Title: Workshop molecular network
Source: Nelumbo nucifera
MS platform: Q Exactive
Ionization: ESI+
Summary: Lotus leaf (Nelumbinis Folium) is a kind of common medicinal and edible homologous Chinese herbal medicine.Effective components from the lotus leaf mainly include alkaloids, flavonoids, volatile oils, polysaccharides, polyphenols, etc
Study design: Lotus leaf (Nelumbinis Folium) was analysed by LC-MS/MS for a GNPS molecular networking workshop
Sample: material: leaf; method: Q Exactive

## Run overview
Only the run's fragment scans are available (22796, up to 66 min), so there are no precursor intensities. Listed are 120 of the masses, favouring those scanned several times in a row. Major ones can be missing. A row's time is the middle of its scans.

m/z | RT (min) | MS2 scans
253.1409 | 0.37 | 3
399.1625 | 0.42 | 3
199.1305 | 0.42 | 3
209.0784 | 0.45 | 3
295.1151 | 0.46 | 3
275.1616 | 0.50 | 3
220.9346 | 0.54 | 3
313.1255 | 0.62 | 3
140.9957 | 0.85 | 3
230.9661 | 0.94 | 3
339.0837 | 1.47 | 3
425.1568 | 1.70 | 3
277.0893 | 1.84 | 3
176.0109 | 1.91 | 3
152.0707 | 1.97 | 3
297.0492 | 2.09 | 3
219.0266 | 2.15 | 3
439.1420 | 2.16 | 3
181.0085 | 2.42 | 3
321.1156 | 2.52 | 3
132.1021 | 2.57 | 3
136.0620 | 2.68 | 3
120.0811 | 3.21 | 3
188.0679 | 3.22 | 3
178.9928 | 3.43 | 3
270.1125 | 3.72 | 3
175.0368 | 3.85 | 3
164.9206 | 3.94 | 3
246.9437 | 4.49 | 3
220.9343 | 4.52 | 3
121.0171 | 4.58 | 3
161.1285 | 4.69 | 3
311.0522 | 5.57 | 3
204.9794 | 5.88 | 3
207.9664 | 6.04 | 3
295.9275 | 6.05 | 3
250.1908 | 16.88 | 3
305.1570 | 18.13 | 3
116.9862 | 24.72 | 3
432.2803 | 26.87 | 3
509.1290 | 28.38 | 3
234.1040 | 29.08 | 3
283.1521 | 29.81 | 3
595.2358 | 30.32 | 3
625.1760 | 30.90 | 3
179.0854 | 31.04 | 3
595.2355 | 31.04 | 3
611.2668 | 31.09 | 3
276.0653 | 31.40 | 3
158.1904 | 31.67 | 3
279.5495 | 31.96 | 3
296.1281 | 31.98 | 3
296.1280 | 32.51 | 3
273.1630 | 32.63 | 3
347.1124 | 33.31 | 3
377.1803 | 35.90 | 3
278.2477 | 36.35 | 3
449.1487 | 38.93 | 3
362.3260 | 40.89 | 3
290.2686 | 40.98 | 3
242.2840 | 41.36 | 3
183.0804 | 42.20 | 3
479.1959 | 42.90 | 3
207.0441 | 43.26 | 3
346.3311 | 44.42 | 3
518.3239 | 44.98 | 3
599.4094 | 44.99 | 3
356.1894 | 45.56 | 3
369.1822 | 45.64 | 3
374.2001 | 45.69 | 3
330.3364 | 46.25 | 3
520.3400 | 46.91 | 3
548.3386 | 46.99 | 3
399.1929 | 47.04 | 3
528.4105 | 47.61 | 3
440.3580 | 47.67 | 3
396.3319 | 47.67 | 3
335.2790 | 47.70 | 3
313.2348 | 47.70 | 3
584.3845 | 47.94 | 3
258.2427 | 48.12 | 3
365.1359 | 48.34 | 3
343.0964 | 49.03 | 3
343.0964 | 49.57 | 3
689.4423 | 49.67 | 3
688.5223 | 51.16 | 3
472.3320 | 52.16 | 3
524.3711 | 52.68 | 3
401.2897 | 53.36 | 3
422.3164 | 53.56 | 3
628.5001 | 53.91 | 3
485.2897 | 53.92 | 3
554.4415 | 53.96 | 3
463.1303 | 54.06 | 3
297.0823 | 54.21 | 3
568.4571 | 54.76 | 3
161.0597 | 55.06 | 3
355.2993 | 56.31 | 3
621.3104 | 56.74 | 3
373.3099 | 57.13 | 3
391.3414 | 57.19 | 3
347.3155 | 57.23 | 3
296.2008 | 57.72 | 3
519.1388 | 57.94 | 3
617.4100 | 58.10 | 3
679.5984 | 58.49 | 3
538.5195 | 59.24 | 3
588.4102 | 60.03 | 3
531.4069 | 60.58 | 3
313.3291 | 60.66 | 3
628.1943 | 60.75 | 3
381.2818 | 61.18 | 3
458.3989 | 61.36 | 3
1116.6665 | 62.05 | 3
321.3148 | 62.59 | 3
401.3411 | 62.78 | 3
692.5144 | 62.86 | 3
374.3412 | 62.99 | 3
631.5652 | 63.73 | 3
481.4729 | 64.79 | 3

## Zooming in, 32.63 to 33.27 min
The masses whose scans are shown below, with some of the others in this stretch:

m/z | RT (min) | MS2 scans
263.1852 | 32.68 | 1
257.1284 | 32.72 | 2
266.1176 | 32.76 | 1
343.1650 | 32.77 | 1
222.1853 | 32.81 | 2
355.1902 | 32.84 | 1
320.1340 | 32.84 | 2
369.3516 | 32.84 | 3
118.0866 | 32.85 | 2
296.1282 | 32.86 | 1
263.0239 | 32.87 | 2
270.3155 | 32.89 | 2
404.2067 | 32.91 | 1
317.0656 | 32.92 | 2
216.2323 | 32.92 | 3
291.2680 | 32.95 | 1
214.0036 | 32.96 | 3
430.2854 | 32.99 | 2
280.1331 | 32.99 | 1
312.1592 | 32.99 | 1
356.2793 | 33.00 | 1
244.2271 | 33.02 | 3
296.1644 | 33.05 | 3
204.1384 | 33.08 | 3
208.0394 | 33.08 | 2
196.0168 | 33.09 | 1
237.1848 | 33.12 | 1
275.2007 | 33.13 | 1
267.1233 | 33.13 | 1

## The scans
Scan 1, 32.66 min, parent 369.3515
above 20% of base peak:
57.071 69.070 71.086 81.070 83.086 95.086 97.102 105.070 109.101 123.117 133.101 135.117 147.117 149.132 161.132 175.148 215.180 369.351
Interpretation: The ion is C27H45+. Class: Steroids and steroid derivatives.
Peak formulas, by exact mass: 369.351 = C27H45+ (precursor); 215.180 = C16H23+; 175.148 = C13H19+; 161.132 = C12H17+; 149.132 = C11H17+; 147.117 = C11H15+; 135.117 = C10H15+; 133.101 = C10H13+; 123.117 = C9H15+; 109.101 = C8H13+; 105.070 = C8H9+; 97.102 = C7H13+; 95.086 = C7H11+; 83.086 = C6H11+; 81.070 = C6H9+; 71.086 = C5H11+; 69.070 = C5H9+; 57.071 = C4H9+

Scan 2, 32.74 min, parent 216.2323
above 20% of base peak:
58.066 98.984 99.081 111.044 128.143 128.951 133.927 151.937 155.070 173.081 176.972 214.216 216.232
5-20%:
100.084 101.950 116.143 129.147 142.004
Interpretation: Likely formula C13H29NO ([M+H]+, ion C13H30NO+).

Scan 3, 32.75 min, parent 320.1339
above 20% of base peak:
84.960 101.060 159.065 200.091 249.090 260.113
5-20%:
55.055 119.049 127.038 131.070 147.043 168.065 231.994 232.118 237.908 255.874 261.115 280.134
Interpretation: Likely formula C13H21NO8 ([M+H]+, ion C13H22NO8+).
Peak formulas, by exact mass: 260.113 = C11H18NO6+ (C2H4O2 lost); 232.118 = C10H18NO5+ (C3H4O3 lost); 200.091 = C9H14NO4+; 168.065 = C8H10NO3+; 159.065 = C7H11O4+; 147.043 = C9H7O2+; 131.070 = C6H11O3+; 127.038 = C6H7O3+; 119.049 = C8H7O+; 101.060 = C5H9O2+; 55.055 = C4H7+

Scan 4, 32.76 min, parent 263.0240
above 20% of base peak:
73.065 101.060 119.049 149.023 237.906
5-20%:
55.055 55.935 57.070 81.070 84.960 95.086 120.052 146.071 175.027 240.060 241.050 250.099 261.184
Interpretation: Fragments with one fitting formula: 101.060 C5H9O2+, 95.086 C7H11+, 81.070 C6H9+.

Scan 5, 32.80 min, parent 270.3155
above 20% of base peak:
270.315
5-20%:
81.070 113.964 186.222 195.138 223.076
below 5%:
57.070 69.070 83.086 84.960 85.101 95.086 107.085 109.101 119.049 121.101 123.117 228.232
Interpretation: The ion is C18H40N+.

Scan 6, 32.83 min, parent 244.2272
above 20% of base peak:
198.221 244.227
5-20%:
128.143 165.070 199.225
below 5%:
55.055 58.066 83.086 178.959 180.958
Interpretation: Likely formula C14H29NO2 ([M+H]+, ion C14H30NO2+).
Peak formulas, by exact mass: 244.227 = C14H30NO2+ (precursor); 198.221 = C13H28N+ (CH2O2 lost); 128.143 = C8H18N+; 83.086 = C6H11+; 58.066 = C3H8N+; 55.055 = C4H7+

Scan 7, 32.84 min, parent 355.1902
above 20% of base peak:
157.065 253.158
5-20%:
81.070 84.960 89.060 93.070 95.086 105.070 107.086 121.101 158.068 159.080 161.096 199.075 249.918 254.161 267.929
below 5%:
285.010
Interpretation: Likely formula C22H26O4 ([M+H]+, ion C22H27O4+). Class: Steroids and steroid derivatives.
Peak formulas, by exact mass: 253.158 = C18H21O+; 199.075 = C13H11O2+; 161.096 = C11H13O+; 159.080 = C11H11O+; 157.065 = C11H9O+; 121.101 = C9H13+; 107.086 = C8H11+; 105.070 = C8H9+; 95.086 = C7H11+; 93.070 = C7H9+; 81.070 = C6H9+
Ranked candidates for C22H26O4 [M+H]+: CC(=O)Oc1ccc2c(c1)CCC1C2=CCC2(C)C(OC(C)=O)CCC12 22%; something else 78%

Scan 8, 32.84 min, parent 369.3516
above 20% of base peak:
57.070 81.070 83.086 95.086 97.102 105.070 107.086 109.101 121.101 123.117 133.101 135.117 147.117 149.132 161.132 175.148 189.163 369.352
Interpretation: The ion is C27H45+. Class: Steroids and steroid derivatives.
Peak formulas, by exact mass: 369.352 = C27H45+ (precursor); 189.163 = C14H21+; 175.148 = C13H19+; 161.132 = C12H17+; 149.132 = C11H17+; 147.117 = C11H15+; 135.117 = C10H15+; 133.101 = C10H13+; 123.117 = C9H15+; 121.101 = C9H13+; 109.101 = C8H13+; 107.086 = C8H11+; 105.070 = C8H9+; 97.102 = C7H13+; 95.086 = C7H11+; 83.086 = C6H11+; 81.070 = C6H9+; 57.070 = C4H9+

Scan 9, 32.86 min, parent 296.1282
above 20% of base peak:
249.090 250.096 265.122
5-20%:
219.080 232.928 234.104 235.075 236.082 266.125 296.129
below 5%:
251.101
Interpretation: Tentative composition C18H18NO3+.
Peak formulas, by exact mass: 296.129 = C18H18NO3+ (precursor); 249.090 = C17H13O2+ (CH5NO lost); 236.082 = C16H12O2+•; 235.075 = C16H11O2+ (C2H7NO lost); 219.080 = C16H11O+ (C2H7NO2 lost)

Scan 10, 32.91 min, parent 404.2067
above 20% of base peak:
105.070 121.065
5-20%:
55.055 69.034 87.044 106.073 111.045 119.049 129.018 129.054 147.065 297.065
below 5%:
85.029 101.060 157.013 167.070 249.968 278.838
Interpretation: Likely formula C22H26O6 ([M+NH4]+, ion C22H30NO6+).
Peak formulas, by exact mass: 167.070 = C9H11O3+; 157.013 = C6H5O5+; 147.065 = C6H11O4+; 129.054 = C6H9O3+; 129.018 = C5H5O4+; 121.065 = C8H9O+; 119.049 = C8H7O+; 111.045 = C6H7O2+; 105.070 = C8H9+; 101.060 = C5H9O2+; 87.044 = C4H7O2+; 85.029 = C4H5O2+; 69.034 = C4H5O+; 55.055 = C4H7+
Ranked candidates for C22H26O6 [M+NH4]+: Cc1ccc(C2OC3COC(c4ccc(C)cc4)OC3C(C(O)CO)O2)cc1 47%; Cc1ccc(C2OCC(C(O)C(O)C3COC(c4ccc(C)cc4)O3)O2)cc1 9%; Cc1ccccc1C1OC2COC(c3ccccc3C)OC2C(C(O)CO)O1 4%; Cc1ccc(C2OCC(C3OC(c4ccc(C)cc4)OC3C(O)CO)O2)cc1 3%; something else 37%

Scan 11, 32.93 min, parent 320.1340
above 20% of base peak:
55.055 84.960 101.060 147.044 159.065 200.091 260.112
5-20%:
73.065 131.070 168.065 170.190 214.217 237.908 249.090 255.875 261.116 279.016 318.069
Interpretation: Likely formula C13H21NO8 ([M+H]+, ion C13H22NO8+).
Peak formulas, by exact mass: 200.091 = C9H14NO4+; 168.065 = C8H10NO3+; 159.065 = C7H11O4+; 147.044 = C9H7O2+; 131.070 = C6H11O3+; 101.060 = C5H9O2+; 73.065 = C4H9O+; 55.055 = C4H7+

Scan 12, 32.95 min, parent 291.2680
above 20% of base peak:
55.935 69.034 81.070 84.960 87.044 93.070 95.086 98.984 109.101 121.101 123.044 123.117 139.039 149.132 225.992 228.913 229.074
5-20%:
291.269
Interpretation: The ion is C20H35O+.
Peak formulas, by exact mass: 291.269 = C20H35O+ (precursor); 149.132 = C11H17+; 123.117 = C9H15+; 121.101 = C9H13+; 109.101 = C8H13+; 95.086 = C7H11+; 93.070 = C7H9+; 81.070 = C6H9+; 69.034 = C4H5O+
Ranked candidates: Sclareol, C=CC(C)(O)CCC1C(C)(O)CCC2C(C)(C)CCCC21C as [M+H-H2O]+ 25%; Abienol, C=CC(C)=CCC1C(C)(O)CCC2C(C)(C)CCCC21C as [M+H]+ 8%; Labdane F2, C=CC(=C)CCC1C(C)(O)CCC2C(C)(C)CCCC21C as [M+H]+ 3%; something else 64%

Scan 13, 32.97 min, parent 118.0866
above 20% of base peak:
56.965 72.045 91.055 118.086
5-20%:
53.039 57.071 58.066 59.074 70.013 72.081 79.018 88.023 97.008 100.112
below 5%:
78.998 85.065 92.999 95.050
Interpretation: Tentative composition C5H12NO2+.

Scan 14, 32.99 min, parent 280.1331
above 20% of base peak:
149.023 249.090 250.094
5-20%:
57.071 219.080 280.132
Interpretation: The ion is C18H18NO2+. Class: Aporphines.
Peak formulas, by exact mass: 280.132 = C18H18NO2+ (precursor); 249.090 = C17H13O2+ (CH5N lost); 219.080 = C16H11O+ (C2H7NO lost); 57.071 = C4H9+

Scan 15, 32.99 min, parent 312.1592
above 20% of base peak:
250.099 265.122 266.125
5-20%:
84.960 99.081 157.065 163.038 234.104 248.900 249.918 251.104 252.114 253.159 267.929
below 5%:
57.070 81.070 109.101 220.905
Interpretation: The ion is C19H22NO3+.
Peak formulas, by exact mass: 265.122 = C18H17O2+ (CH5NO lost); 253.159 = C18H21O+ (CHNO2 lost); 250.099 = C17H14O2+•; 234.104 = C17H14O+•; 163.038 = C9H7O3+; 157.065 = C11H9O+; 109.101 = C8H13+; 99.081 = C6H11O+; 81.070 = C6H9+; 57.070 = C4H9+

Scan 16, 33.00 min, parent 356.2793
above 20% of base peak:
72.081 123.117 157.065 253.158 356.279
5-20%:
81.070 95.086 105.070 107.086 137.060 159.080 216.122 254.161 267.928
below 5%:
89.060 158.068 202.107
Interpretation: Likely formula C20H37NO4 ([M+H]+, ion C20H38NO4+).
Peak formulas, by exact mass: 356.279 = C20H38NO4+ (precursor); 216.122 = C10H18NO4+; 202.107 = C9H16NO4+; 159.080 = C11H11O+; 157.065 = C11H9O+; 137.060 = C8H9O2+; 123.117 = C9H15+; 107.086 = C8H11+; 105.070 = C8H9+; 95.086 = C7H11+; 81.070 = C6H9+; 72.081 = C4H10N+
Ranked candidates for C20H37NO4 [M+H]+: COC(=O)CCCCCCCC(=O)OC1CC(C)(C)N(C)C(C)(C)C1 10%; something else 90%

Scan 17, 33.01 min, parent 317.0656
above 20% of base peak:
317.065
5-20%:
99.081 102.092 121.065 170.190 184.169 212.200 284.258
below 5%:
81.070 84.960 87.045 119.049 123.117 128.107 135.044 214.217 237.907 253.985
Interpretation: Fragments with one fitting formula: 121.065 C8H9O+, 102.092 C5H12NO+, 99.081 C6H11O+, 87.045 C4H7O2+, 81.070 C6H9+.

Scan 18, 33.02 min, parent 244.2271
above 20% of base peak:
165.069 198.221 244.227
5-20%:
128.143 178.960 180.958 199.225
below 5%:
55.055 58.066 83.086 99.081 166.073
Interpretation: Likely formula C14H29NO2 ([M+H]+, ion C14H30NO2+).
Peak formulas, by exact mass: 244.227 = C14H30NO2+ (precursor); 198.221 = C13H28N+ (CH2O2 lost); 128.143 = C8H18N+; 99.081 = C6H11O+; 83.086 = C6H11+; 58.066 = C3H8N+; 55.055 = C4H7+

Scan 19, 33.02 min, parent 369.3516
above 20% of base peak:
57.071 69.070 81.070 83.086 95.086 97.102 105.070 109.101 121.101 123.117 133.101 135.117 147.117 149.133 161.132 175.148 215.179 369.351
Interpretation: The ion is C27H45+. Class: Steroids and steroid derivatives.
Peak formulas, by exact mass: 369.351 = C27H45+ (precursor); 215.179 = C16H23+; 175.148 = C13H19+; 161.132 = C12H17+; 149.133 = C11H17+; 147.117 = C11H15+; 135.117 = C10H15+; 133.101 = C10H13+; 123.117 = C9H15+; 121.101 = C9H13+; 109.101 = C8H13+; 105.070 = C8H9+; 97.102 = C7H13+; 95.086 = C7H11+; 83.086 = C6H11+; 81.070 = C6H9+; 69.070 = C5H9+; 57.071 = C4H9+

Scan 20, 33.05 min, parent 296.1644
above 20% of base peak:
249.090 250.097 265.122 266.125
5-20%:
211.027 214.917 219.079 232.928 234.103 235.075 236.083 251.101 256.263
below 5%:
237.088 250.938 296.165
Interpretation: Tentative composition C19H22NO2+. The call may need more than this one scan.

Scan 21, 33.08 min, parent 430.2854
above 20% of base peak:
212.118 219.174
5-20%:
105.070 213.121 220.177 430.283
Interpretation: Tentative composition C28H36N3O+.
Peak formulas, by exact mass: 430.283 = C28H36N3O+ (precursor); 219.174 = C15H23O+; 212.118 = C13H14N3+; 105.070 = C8H9+
Ranked candidates for C28H35N3O [M+H]+: CC(C)(C)c1cc(CNC(=Nc2ccccc2)Nc2ccccc2)cc(C(C)(C)C)c1O (in silico) 13%; something else 87%

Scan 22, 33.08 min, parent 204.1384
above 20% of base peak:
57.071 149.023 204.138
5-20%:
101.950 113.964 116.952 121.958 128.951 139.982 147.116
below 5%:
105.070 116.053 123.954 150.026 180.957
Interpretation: Tentative composition C13H18NO+. The call may need more than this one scan. Much of the strong signal is not assigned to this ion.

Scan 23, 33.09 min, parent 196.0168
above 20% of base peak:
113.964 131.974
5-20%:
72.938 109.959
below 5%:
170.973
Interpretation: Likely inorganic or metal-containing ion.

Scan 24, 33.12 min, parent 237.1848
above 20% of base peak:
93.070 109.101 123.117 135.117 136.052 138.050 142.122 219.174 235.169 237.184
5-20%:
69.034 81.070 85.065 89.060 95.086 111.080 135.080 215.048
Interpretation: Likely formula C15H24O2 ([M+H]+, ion C15H25O2+).
Peak formulas, by exact mass: 237.184 = C15H25O2+ (precursor); 219.174 = C15H23O+ (H2O lost); 135.117 = C10H15+; 135.080 = C9H11O+; 123.117 = C9H15+; 111.080 = C7H11O+; 109.101 = C8H13+; 95.086 = C7H11+; 93.070 = C7H9+; 85.065 = C5H9O+; 81.070 = C6H9+; 69.034 = C4H5O+

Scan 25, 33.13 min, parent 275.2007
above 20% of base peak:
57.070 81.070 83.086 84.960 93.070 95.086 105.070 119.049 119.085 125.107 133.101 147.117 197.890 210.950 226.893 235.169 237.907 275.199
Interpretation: Fragments with one fitting formula: 147.117 C11H15+, 133.101 C10H13+, 125.107 C7H13N2+, 119.085 C9H11+, 105.070 C8H9+, 95.086 C7H11+, 93.070 C7H9+, 83.086 C6H11+, 81.070 C6H9+, 57.070 C4H9+.

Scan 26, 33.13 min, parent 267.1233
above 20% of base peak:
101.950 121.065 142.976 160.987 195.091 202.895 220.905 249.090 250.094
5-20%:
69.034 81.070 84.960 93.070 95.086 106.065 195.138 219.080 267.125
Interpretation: Precursor loses C6H10O4 to 121.065. Fragments with one fitting formula: 121.065 C8H9O+, 106.065 C7H8N+, 95.086 C7H11+, 93.070 C7H9+, 81.070 C6H9+, 69.034 C4H5O+.

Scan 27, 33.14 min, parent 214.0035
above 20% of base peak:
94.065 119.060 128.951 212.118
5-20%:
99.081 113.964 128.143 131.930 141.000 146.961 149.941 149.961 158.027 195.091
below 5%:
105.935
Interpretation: Unknown.

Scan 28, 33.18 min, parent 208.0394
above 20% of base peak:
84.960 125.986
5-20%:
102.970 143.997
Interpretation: Likely inorganic or metal-containing ion.

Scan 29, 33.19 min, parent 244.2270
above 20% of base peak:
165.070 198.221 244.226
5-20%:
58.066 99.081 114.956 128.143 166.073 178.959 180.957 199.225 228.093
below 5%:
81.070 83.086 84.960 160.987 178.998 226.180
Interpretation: Likely formula C14H29NO2 ([M+H]+, ion C14H30NO2+).
Peak formulas, by exact mass: 244.226 = C14H30NO2+ (precursor); 198.221 = C13H28N+ (CH2O2 lost); 128.143 = C8H18N+; 99.081 = C6H11O+; 83.086 = C6H11+; 81.070 = C6H9+; 58.066 = C3H8N+

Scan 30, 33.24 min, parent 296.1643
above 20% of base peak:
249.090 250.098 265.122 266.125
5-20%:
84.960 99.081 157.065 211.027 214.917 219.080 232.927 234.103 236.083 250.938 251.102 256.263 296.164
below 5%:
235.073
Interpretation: The ion is C19H22NO2+.
Peak formulas, by exact mass: 296.164 = C19H22NO2+ (precursor); 265.122 = C18H17O2+ (CH5N lost); 234.103 = C17H14O+•; 219.080 = C16H11O+; 157.065 = C11H9O+; 99.081 = C6H11O+

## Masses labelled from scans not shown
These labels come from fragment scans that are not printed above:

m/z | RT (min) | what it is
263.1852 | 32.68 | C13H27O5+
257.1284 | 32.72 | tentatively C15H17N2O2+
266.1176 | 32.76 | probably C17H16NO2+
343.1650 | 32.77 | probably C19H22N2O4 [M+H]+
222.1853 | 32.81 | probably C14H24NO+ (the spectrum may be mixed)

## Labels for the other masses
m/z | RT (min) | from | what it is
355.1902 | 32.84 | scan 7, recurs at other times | probably C22H26O4 [M+H]+ (perhaps background, or a peak's tail)
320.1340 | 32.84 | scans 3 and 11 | probably C13H21NO8 [M+H]+
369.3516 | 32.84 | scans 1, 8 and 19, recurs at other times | C27H45+ (perhaps background, or a peak's tail)
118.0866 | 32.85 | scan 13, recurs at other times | tentatively C5H12NO2+ (perhaps background, or a peak's tail)
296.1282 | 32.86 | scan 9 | tentatively C18H18NO3+
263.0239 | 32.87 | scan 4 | unknown
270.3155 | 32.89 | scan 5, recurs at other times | probably C18H40N+ (perhaps background, or a peak's tail)
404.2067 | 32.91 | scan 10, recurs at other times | probably C22H26O6 [M+NH4]+ (perhaps background, or a peak's tail)
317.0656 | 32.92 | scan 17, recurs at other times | unknown (perhaps background, or a peak's tail)
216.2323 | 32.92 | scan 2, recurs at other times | probably C13H29NO [M+H]+ (perhaps background, or a peak's tail)
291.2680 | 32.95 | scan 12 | C20H35O+
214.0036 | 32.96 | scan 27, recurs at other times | unknown (perhaps background, or a peak's tail)
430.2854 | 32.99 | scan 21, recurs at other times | tentatively C28H36N3O+ (perhaps background, or a peak's tail)
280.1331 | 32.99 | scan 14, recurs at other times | C18H18NO2+ (perhaps background, or a peak's tail)
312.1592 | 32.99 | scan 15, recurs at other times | C19H22NO3+ (perhaps background, or a peak's tail)
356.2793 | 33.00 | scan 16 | probably C20H37NO4 [M+H]+
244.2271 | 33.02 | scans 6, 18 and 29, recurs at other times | probably C14H29NO2 [M+H]+ (perhaps background, or a peak's tail)
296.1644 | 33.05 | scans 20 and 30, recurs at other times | tentatively C19H22NO2+ (perhaps background, or a peak's tail)
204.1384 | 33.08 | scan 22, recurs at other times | tentatively C13H18NO+ (the spectrum may be mixed) (perhaps background, or a peak's tail)
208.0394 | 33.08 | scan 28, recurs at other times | probably an inorganic or metal-containing ion (perhaps background, or a peak's tail)
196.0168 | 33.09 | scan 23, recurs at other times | probably an inorganic or metal-containing ion (perhaps background, or a peak's tail)
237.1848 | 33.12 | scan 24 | probably C15H24O2 [M+H]+
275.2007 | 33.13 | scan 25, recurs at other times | unknown (perhaps background, or a peak's tail)
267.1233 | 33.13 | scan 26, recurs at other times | unknown (perhaps background, or a peak's tail)